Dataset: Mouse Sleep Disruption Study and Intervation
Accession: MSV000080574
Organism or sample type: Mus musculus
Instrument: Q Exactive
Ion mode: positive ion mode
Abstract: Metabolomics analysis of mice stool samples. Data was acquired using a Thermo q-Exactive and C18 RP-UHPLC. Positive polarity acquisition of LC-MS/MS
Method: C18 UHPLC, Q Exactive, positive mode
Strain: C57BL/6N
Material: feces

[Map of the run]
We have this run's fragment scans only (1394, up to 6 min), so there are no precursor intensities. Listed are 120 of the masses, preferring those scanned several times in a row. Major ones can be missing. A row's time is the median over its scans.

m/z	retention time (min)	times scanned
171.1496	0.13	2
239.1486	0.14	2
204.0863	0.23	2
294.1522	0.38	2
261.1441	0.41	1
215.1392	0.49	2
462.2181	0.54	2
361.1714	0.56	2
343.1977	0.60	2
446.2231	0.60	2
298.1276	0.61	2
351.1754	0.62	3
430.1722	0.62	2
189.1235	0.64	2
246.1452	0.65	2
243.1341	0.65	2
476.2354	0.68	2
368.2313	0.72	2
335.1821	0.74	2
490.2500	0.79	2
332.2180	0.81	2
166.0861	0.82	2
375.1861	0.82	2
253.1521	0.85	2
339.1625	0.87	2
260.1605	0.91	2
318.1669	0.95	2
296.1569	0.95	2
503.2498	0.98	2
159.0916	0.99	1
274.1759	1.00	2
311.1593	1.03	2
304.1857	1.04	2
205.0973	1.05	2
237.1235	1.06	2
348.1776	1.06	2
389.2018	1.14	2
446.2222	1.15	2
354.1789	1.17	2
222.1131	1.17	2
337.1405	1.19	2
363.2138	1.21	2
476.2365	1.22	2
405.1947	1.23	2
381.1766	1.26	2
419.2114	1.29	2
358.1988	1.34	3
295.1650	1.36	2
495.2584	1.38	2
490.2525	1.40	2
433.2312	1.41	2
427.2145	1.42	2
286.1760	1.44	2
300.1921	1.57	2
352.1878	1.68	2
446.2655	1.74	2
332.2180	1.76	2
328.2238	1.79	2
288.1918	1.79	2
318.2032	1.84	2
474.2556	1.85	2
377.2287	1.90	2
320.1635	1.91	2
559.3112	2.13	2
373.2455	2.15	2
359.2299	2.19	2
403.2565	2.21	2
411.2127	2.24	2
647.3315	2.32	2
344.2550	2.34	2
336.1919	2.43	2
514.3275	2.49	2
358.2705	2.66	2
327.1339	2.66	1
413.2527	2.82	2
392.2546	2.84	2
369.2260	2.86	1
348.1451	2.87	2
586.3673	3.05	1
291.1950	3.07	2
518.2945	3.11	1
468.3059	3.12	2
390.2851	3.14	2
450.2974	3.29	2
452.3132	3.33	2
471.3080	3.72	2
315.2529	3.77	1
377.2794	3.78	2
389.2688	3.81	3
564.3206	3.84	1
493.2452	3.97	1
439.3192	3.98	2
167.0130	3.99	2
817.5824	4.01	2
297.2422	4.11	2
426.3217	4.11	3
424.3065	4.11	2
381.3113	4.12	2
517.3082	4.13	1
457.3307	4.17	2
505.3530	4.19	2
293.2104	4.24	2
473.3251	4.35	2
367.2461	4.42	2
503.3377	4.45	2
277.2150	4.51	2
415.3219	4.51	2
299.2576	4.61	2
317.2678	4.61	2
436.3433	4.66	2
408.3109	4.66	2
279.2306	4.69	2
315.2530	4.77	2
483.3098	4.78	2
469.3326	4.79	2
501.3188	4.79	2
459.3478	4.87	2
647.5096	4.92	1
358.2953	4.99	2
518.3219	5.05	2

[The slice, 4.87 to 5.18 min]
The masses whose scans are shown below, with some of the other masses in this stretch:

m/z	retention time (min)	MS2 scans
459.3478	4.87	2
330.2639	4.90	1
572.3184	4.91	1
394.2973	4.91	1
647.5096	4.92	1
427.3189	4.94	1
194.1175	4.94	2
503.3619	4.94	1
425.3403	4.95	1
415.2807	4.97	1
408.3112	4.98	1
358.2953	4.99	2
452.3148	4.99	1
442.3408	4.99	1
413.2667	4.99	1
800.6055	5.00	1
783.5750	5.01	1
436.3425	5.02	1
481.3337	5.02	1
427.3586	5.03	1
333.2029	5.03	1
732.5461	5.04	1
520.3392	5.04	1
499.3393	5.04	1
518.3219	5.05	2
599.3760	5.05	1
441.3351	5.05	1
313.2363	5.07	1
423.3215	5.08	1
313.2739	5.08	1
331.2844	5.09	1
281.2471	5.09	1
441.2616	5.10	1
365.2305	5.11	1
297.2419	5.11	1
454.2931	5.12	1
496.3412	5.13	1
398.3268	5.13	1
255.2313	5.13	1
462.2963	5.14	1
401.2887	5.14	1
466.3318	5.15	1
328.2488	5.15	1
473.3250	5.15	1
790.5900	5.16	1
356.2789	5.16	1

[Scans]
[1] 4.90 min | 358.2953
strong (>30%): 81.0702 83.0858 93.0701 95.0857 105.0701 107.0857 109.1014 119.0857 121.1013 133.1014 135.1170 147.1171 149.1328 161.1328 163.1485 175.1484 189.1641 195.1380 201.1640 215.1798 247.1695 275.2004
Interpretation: Composition C20H40NO4+; not identified further. Likely class: Fatty Acyls. A better scan would help confirm this.
Annotated peaks:
195.1380 C12H19O2+
189.1641 C14H21+
175.1484 C13H19+
163.1485 C12H19+
161.1328 C12H17+
149.1328 C11H17+
147.1171 C11H15+
135.1170 C10H15+
133.1014 C10H13+
121.1013 C9H13+
119.0857 C9H11+
109.1014 C8H13+
107.0857 C8H11+
105.0701 C8H9+
95.0857 C7H11+
93.0701 C7H9+
83.0858 C6H11+
81.0702 C6H9+

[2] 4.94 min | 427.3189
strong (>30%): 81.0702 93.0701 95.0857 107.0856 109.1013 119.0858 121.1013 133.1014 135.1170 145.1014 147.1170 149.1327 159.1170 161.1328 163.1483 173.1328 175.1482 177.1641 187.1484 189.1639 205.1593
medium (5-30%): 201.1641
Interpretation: Level 3: related to the [M+H-H2O]+ ion of 24-oxocholesterol (LMST01010133), CC(C)C(=O)CCC(C)C1CCC2C3CC=C4CC(O)CCC4(C)C3CCC12C, with +CO2 (+43.9898 Da). (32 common, 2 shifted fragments) Ion formula C28H43O3+. Most simply a carboxyl group added, position undetermined. The formula is firmer than the structure.
Annotated peaks:
201.1641 C15H21+
189.1639 C14H21+
187.1484 C14H19+
177.1641 C13H21+
175.1482 C13H19+
173.1328 C13H17+
163.1483 C12H19+
161.1328 C12H17+
159.1170 C12H15+
149.1327 C11H17+
147.1170 C11H15+
145.1014 C11H13+
135.1170 C10H15+
133.1014 C10H13+
121.1013 C9H13+
119.0858 C9H11+
109.1013 C8H13+
107.0856 C8H11+
95.0857 C7H11+
93.0701 C7H9+
81.0702 C6H9+

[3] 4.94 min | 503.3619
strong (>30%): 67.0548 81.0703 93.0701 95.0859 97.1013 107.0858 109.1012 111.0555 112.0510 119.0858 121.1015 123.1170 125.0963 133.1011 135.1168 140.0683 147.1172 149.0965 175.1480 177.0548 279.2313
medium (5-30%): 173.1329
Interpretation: Tentative composition C28H47N4O4+. A better scan would help confirm this.
Annotated peaks:
279.2313 C18H31O2+
177.0548 C10H9O3+
175.1480 C13H19+
173.1329 C13H17+
149.0965 C10H13O+
147.1172 C11H15+
135.1168 C10H15+
133.1011 C10H13+
125.0963 C8H13O+
123.1170 C9H15+
121.1015 C9H13+
119.0858 C9H11+
112.0510 C4H6N3O+
111.0555 C5H7N2O+
109.1012 C8H13+
107.0858 C8H11+
97.1013 C7H13+
95.0859 C7H11+
93.0701 C7H9+
81.0703 C6H9+
67.0548 C5H7+
Chance of each structure for C28H46N4O4 [M+H]+:
CCCCCC=CCC=CCCCCCCCC(=O)NCCC(=O)NC(Cc1cncn1C)C(=O)O (in silico) (0.10)
other (0.90)

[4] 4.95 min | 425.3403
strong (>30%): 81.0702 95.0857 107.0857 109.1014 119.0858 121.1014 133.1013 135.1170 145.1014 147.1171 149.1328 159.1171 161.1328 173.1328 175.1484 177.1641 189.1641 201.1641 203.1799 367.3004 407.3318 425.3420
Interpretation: Neutral losses: H2O to 407.3318. By mass alone: 173.1328 C13H17+, 161.1328 C12H17+, 159.1171 C12H15+, 149.1328 C11H17+, 147.1171 C11H15+, 145.1014 C11H13+, 135.1170 C10H15+, 133.1013 C10H13+, 121.1014 C9H13+, 119.0858 C9H11+, 109.1014 C8H13+, 107.0857 C8H11+, 95.0857 C7H11+, 81.0702 C6H9+. Formula: undetermined. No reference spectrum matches.

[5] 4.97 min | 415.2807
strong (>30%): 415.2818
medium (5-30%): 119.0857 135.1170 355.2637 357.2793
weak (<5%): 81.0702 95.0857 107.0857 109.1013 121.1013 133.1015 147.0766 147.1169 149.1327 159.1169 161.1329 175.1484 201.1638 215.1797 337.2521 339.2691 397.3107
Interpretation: Composition C24H40NaO4+; not identified further.
Annotated peaks:
415.2818 precursor
357.2793 C24H37O2+
355.2637 C24H35O2+
339.2691 C24H35O+
215.1797 C16H23+
201.1638 C15H21+
175.1484 C13H19+
161.1329 C12H17+
159.1169 C12H15+
149.1327 C11H17+
147.1169 C11H15+
135.1170 C10H15+
133.1015 C10H13+
121.1013 C9H13+
119.0857 C9H11+
109.1013 C8H13+
107.0857 C8H11+
95.0857 C7H11+
81.0702 C6H9+

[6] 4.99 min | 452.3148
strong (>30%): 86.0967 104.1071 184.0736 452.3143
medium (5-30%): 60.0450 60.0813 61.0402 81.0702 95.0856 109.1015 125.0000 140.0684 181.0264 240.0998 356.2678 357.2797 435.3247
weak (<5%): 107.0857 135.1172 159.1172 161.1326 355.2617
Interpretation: Tentatively the lipid LPC O-14:1 (C22H46NO6P, [M+H]+).
Annotated peaks:
452.3143 precursor
355.2617 C17H40O5P+ (loss of C5H7NO)
240.0998 C8H19NO5P+
184.0736 C5H15NO4P+
181.0264 C5H10O5P+
161.1326 C12H17+
159.1172 C12H15+
135.1172 C10H15+
125.0000 C2H6O4P+
109.1015 C8H13+
107.0857 C8H11+
104.1071 C5H14NO+
95.0856 C7H11+
86.0967 C5H12N+
81.0702 C6H9+
60.0813 C3H10N+
60.0450 C2H6NO+

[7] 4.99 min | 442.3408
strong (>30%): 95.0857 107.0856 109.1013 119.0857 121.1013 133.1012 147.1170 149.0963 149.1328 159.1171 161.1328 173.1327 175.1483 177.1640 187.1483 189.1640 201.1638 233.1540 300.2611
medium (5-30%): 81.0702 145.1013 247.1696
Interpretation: Composition C29H45O3+; not identified further. What was isolated is the M+1 isotope of that ion.

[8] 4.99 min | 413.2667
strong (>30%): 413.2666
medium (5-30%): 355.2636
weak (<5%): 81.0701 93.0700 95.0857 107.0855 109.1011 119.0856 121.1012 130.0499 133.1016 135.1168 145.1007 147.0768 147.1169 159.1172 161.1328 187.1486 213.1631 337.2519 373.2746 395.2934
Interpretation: Tentatively 7alpha-hydroxy-3-oxo-5beta-cholan-24-oate, CC(CCC(=O)O)C1CCC2C3C(O)CC4CC(=O)CCC4(C)C3CCC12C or a related isomer (C24H38O4, [M+Na]+). This ion alone may not settle the call.
Annotated peaks:
413.2666 precursor
373.2746 C24H37O3+ (loss of HNaO)
355.2636 C24H35O2+
213.1631 C16H21+
187.1486 C14H19+
161.1328 C12H17+
159.1172 C12H15+
147.1169 C11H15+
145.1007 C11H13+
135.1168 C10H15+
133.1016 C10H13+
121.1012 C9H13+
119.0856 C9H11+
109.1011 C8H13+
107.0855 C8H11+
95.0857 C7H11+
93.0700 C7H9+
81.0701 C6H9+

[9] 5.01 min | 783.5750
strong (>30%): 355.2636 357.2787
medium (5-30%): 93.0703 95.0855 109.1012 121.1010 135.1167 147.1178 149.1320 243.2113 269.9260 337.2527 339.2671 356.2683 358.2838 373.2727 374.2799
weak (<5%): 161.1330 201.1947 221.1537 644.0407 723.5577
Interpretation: Tentatively CC(CCC(=O)O)C1CCC2C3C(O)CC4CC(OC(=O)CCC(C)C5CCC6C7C(O)CC8CC(O)CCC8(C)C7CC(O)C56C)CCC4(C)C3CCC12C or a related isomer (C48H78O8, [M+H]+).
Annotated peaks:
723.5577 C46H75O6+ (loss of C2H4O2)
373.2727 C24H37O3+
357.2787 C24H37O2+
355.2636 C24H35O2+
339.2671 C24H35O+
337.2527 C24H33O+
243.2113 C18H27+
221.1537 C14H21O2+
161.1330 C12H17+
149.1320 C11H17+
147.1178 C11H15+
135.1167 C10H15+
121.1010 C9H13+
109.1012 C8H13+
95.0855 C7H11+
93.0703 C7H9+
Chance of each structure for C48H78O8 [M+H]+:
CC(CCC(=O)O)C1CCC2C3C(O)CC4CC(OC(=O)CCC(C)C5CCC6C7C(O)CC8CC(O)CCC8(C)C7CC(O)C56C)CCC4(C)C3CCC12C (0.38)
CC(CCC(=O)OC1CCC2(C)C(C1)CC(O)C1C2CC(O)C2(C)C(C(C)CCC(=O)O)CCC12)C1CCC2C3CCC4CC(O)CCC4(C)C3CC(O)C12C (0.10)
CC(CCC(=O)OC1CCC2(C)C(C1)CC(O)C1C2CC(O)C2(C)C(C(C)CCC(=O)O)CCC12)C1CCC2C3C(O)CC4CC(O)CCC4(C)C3CCC12C (0.07)
other (0.45)

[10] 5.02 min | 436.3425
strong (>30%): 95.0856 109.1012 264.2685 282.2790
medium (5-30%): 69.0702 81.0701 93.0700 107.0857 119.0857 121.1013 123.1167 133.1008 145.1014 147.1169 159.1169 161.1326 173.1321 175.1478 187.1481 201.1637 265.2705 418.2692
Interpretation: Composition C26H46NO4+; not identified further.
Annotated peaks:
282.2790 C18H36NO+ (loss of C8H10O3)
264.2685 C18H34N+ (loss of C8H12O4)
201.1637 C15H21+
187.1481 C14H19+
175.1478 C13H19+
173.1321 C13H17+
161.1326 C12H17+
159.1169 C12H15+
147.1169 C11H15+
145.1014 C11H13+
133.1008 C10H13+
123.1167 C9H15+
121.1013 C9H13+
119.0857 C9H11+
109.1012 C8H13+
107.0857 C8H11+
95.0856 C7H11+
93.0700 C7H9+
81.0701 C6H9+
69.0702 C5H9+

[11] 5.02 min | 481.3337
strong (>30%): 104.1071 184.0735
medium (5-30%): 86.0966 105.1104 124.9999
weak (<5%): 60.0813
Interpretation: By mass alone: 104.1071 C5H14NO+, 86.0966 C5H12N+. Possible markers: 104.1071 (choline). Formula: undetermined. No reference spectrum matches.

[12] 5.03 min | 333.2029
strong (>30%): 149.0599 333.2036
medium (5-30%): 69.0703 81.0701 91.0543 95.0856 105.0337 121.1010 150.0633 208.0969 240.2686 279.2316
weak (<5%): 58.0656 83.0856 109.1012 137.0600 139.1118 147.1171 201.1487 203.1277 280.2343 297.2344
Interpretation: Tentative composition C18H30NaO4+.
Annotated peaks:
333.2036 precursor
203.1277 C10H19O4+ (loss of C8H11Na)
201.1487 C11H21O3+ (loss of C7H9NaO)
149.0599 C9H9O2+
147.1171 C11H15+ (loss of C7H15NaO4)
139.1118 C9H15O+ (loss of C9H15NaO3)
137.0600 C8H9O2+ (loss of C10H21NaO2)
121.1010 C9H13+
109.1012 C8H13+
105.0337 C7H5O+
95.0856 C7H11+
91.0543 C7H7+
83.0856 C6H11+
81.0701 C6H9+
69.0703 C5H9+

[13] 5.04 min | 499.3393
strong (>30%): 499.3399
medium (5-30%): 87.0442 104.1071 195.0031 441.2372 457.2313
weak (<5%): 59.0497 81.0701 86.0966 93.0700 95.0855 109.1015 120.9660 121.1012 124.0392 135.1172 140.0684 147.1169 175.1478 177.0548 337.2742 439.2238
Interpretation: By mass alone: 147.1169 C11H15+, 135.1172 C10H15+, 121.1012 C9H13+, 109.1015 C8H13+, 104.1071 C5H14NO+, 95.0855 C7H11+, 93.0700 C7H9+, 87.0442 C4H7O2+, 86.0966 C5H12N+, 81.0701 C6H9+, 59.0497 C3H7O+. Possible markers: 104.1071 (choline), 86.0966 (leucine or isoleucine immonium). Formula: undetermined. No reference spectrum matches.

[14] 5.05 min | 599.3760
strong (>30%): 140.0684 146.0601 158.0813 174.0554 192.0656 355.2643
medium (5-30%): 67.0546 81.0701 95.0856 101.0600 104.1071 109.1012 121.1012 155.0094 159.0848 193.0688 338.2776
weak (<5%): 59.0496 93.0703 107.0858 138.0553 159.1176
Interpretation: By mass alone: 121.1012 C9H13+, 109.1012 C8H13+, 104.1071 C5H14NO+, 101.0600 C5H9O2+, 95.0856 C7H11+, 81.0701 C6H9+, 67.0546 C5H7+. Formula: undetermined. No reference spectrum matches.

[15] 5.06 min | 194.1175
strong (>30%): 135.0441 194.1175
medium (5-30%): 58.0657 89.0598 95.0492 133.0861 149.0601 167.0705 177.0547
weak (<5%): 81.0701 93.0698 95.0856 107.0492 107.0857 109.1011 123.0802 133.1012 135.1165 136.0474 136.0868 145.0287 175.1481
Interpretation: Composition C11H16NO2+; not identified further.
Annotated peaks:
194.1175 precursor
149.0601 C9H9O2+ (loss of C2H7N)
135.1165 C10H15+ (loss of CHNO2)
135.0441 C8H7O2+ (loss of C3H9N)
133.1012 C10H13+ (loss of CH3NO2)
123.0802 C8H11O+ (loss of C3H5NO)
109.1011 C8H13+ (loss of C3H3NO2)
107.0857 C8H11+ (loss of C3H5NO2)
107.0492 C7H7O+ (loss of C4H9NO)
95.0856 C7H11+ (loss of C4H5NO2)
95.0492 C6H7O+ (loss of C5H9NO)
93.0698 C7H9+ (loss of C4H7NO2)
81.0701 C6H9+ (loss of C5H7NO2)
58.0657 C3H8N+ (loss of C8H8O2)
Chance of each structure for C11H16NO2 [M]+:
(4-carboxyphenyl)methyl-trimethylazanium, C[N+](C)(C)Cc1ccc(C(=O)O)cc1 (0.15)
other (0.85)

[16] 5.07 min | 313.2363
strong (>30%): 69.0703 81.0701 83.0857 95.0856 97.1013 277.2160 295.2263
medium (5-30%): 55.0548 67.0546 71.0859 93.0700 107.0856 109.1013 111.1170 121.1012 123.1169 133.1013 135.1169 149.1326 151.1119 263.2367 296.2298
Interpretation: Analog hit: FA 18:2 | [M+H]+ | delta +31.9898 | +O2. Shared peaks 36, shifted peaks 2. Ion C18H33O4+, neutral C18H32O4. Probably two more oxygens; the site is not known. The formula is firmer than the structure.
Annotated peaks:
295.2263 C18H31O3+ (loss of H2O)
277.2160 C18H29O2+ (loss of 2 H2O)
151.1119 C10H15O+ (loss of C8H18O3)
149.1326 C11H17+ (loss of C7H16O4)
135.1169 C10H15+ (loss of C8H18O4)
133.1013 C10H13+
123.1169 C9H15+ (loss of C9H18O4)
121.1012 C9H13+ (loss of C9H20O4)
111.1170 C8H15+
109.1013 C8H13+
107.0856 C8H11+
97.1013 C7H13+
95.0856 C7H11+
93.0700 C7H9+
83.0857 C6H11+
81.0701 C6H9+
71.0859 C5H11+
69.0703 C5H9+
67.0546 C5H7+

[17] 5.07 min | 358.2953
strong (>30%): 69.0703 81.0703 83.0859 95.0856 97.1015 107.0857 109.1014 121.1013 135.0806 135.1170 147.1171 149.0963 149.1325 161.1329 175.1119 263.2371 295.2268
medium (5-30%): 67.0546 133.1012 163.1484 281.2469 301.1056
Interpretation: Composition C20H40NO4+; not identified further.
Annotated peaks:
295.2268 C18H31O3+
281.2469 C18H33O2+ (loss of C2H7NO2)
263.2371 C18H31O+
175.1119 C12H15O+
163.1484 C12H19+
161.1329 C12H17+
149.1325 C11H17+
149.0963 C10H13O+
147.1171 C11H15+
135.1170 C10H15+
135.0806 C9H11O+
133.1012 C10H13+
121.1013 C9H13+
109.1014 C8H13+
107.0857 C8H11+
97.1015 C7H13+
95.0856 C7H11+
83.0859 C6H11+
81.0703 C6H9+
69.0703 C5H9+
67.0546 C5H7+

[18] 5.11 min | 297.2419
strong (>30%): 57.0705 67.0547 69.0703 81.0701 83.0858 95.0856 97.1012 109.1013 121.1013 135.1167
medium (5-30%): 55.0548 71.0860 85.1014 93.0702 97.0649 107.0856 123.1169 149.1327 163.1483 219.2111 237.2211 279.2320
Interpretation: Composition C18H33O3+; not identified further.
Annotated peaks:
279.2320 C18H31O2+ (loss of H2O)
237.2211 C16H29O+ (loss of C2H4O2)
219.2111 C16H27+ (loss of C2H6O3)
163.1483 C12H19+ (loss of C6H14O3)
149.1327 C11H17+ (loss of C7H16O3)
135.1167 C10H15+ (loss of C8H18O3)
123.1169 C9H15+ (loss of C9H18O3)
121.1013 C9H13+ (loss of C9H20O3)
109.1013 C8H13+ (loss of C10H20O3)
107.0856 C8H11+ (loss of C10H22O3)
97.1012 C7H13+
97.0649 C6H9O+
95.0856 C7H11+
93.0702 C7H9+
85.1014 C6H13+
83.0858 C6H11+
81.0701 C6H9+
71.0860 C5H11+
69.0703 C5H9+
67.0547 C5H7+
57.0705 C4H9+
55.0548 C4H7+

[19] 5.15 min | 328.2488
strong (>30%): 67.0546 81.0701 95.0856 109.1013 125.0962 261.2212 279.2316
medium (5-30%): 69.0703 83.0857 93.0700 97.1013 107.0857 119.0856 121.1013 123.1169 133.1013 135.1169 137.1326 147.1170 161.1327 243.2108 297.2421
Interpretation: Composition C18H34NO4+; not identified further.
Annotated peaks:
161.1327 C12H17+
147.1170 C11H15+
137.1326 C10H17+ (loss of C8H17NO4)
135.1169 C10H15+ (loss of C8H19NO4)
133.1013 C10H13+
125.0962 C8H13O+
123.1169 C9H15+
121.1013 C9H13+
119.0856 C9H11+
109.1013 C8H13+
107.0857 C8H11+
97.1013 C7H13+
95.0856 C7H11+
93.0700 C7H9+
83.0857 C6H11+
81.0701 C6H9+
69.0703 C5H9+
67.0546 C5H7+

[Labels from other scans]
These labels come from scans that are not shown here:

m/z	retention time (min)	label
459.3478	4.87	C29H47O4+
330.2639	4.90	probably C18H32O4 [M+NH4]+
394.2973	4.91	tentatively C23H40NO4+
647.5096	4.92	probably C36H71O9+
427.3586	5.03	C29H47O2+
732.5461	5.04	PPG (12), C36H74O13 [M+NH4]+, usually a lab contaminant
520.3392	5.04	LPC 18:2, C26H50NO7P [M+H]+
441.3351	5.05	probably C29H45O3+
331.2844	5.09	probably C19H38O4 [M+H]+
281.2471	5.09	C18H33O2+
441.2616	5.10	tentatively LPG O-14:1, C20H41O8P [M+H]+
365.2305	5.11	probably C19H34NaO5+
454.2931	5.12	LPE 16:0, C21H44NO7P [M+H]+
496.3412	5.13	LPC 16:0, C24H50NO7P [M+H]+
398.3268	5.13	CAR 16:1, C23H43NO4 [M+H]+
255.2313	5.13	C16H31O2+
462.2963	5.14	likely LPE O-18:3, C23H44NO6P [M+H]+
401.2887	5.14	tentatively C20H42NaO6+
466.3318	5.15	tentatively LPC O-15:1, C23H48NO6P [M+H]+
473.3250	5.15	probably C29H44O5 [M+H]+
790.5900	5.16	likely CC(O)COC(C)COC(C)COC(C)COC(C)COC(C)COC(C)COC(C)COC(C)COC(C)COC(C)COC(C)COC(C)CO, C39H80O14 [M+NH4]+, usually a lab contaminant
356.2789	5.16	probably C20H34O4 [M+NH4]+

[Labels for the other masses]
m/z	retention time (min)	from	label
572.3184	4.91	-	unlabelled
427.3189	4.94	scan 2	C28H43O3+
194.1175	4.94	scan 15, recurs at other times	C11H16NO2+ (perhaps background, or a peak's tail)
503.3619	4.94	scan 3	tentatively C28H47N4O4+
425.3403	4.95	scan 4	unlabelled
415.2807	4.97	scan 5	C24H40NaO4+
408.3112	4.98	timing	probably [M+NH4]+ of the molecule that gives 413.2667 (tentatively 7alpha-hydroxy-3-oxo-5beta-cholan-24-oate or an isomer)
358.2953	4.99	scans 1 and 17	probably C20H40NO4+
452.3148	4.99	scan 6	tentatively LPC O-14:1, C22H46NO6P [M+H]+
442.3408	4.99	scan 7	perhaps an isotope peak of C29H45O3+
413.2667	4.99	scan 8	tentatively 7alpha-hydroxy-3-oxo-5beta-cholan-24-oate or an isomer, C24H38O4 [M+Na]+
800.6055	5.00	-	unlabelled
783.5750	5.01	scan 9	tentatively CC(CCC(=O)O)C1CCC2C3C(O)CC4CC(OC(=O)CCC(C)C5CCC6C7C(O)CC8CC(O)CCC8(C)C7CC(O)C56C)CCC4(C)C3CCC12C or an isomer, C48H78O8 [M+H]+
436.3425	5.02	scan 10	C26H46NO4+
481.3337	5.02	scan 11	unlabelled
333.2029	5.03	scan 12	tentatively C18H30NaO4+
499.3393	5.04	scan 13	unlabelled
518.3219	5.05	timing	probably [M+Na]+ of the molecule that gives 496.3412 (LPC 16:0)
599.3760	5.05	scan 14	unlabelled
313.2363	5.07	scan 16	probably C18H32O4 [M+H]+
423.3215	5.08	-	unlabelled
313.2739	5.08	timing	probably [M+H-H2O]+ of the molecule that gives 331.2844 (C19H38O4)
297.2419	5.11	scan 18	C18H33O3+
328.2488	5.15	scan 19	C18H34NO4+

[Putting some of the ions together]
- At 4.99 min, 2 masses probably come from one molecule, tentatively 7alpha-hydroxy-3-oxo-5beta-cholan-24-oate or an isomer (C24H38O4): 413.2667 [M+Na]+ and 408.3112 [M+NH4]+.
- At 5.09 min, 2 masses probably come from one molecule, C19H38O4: 331.2844 [M+H]+ and 313.2739 [M+H-H2O]+.
- At 5.13 min, 2 masses probably come from one molecule, LPC 16:0 (C24H50NO7P): 496.3412 [M+H]+ and 518.3219 [M+Na]+.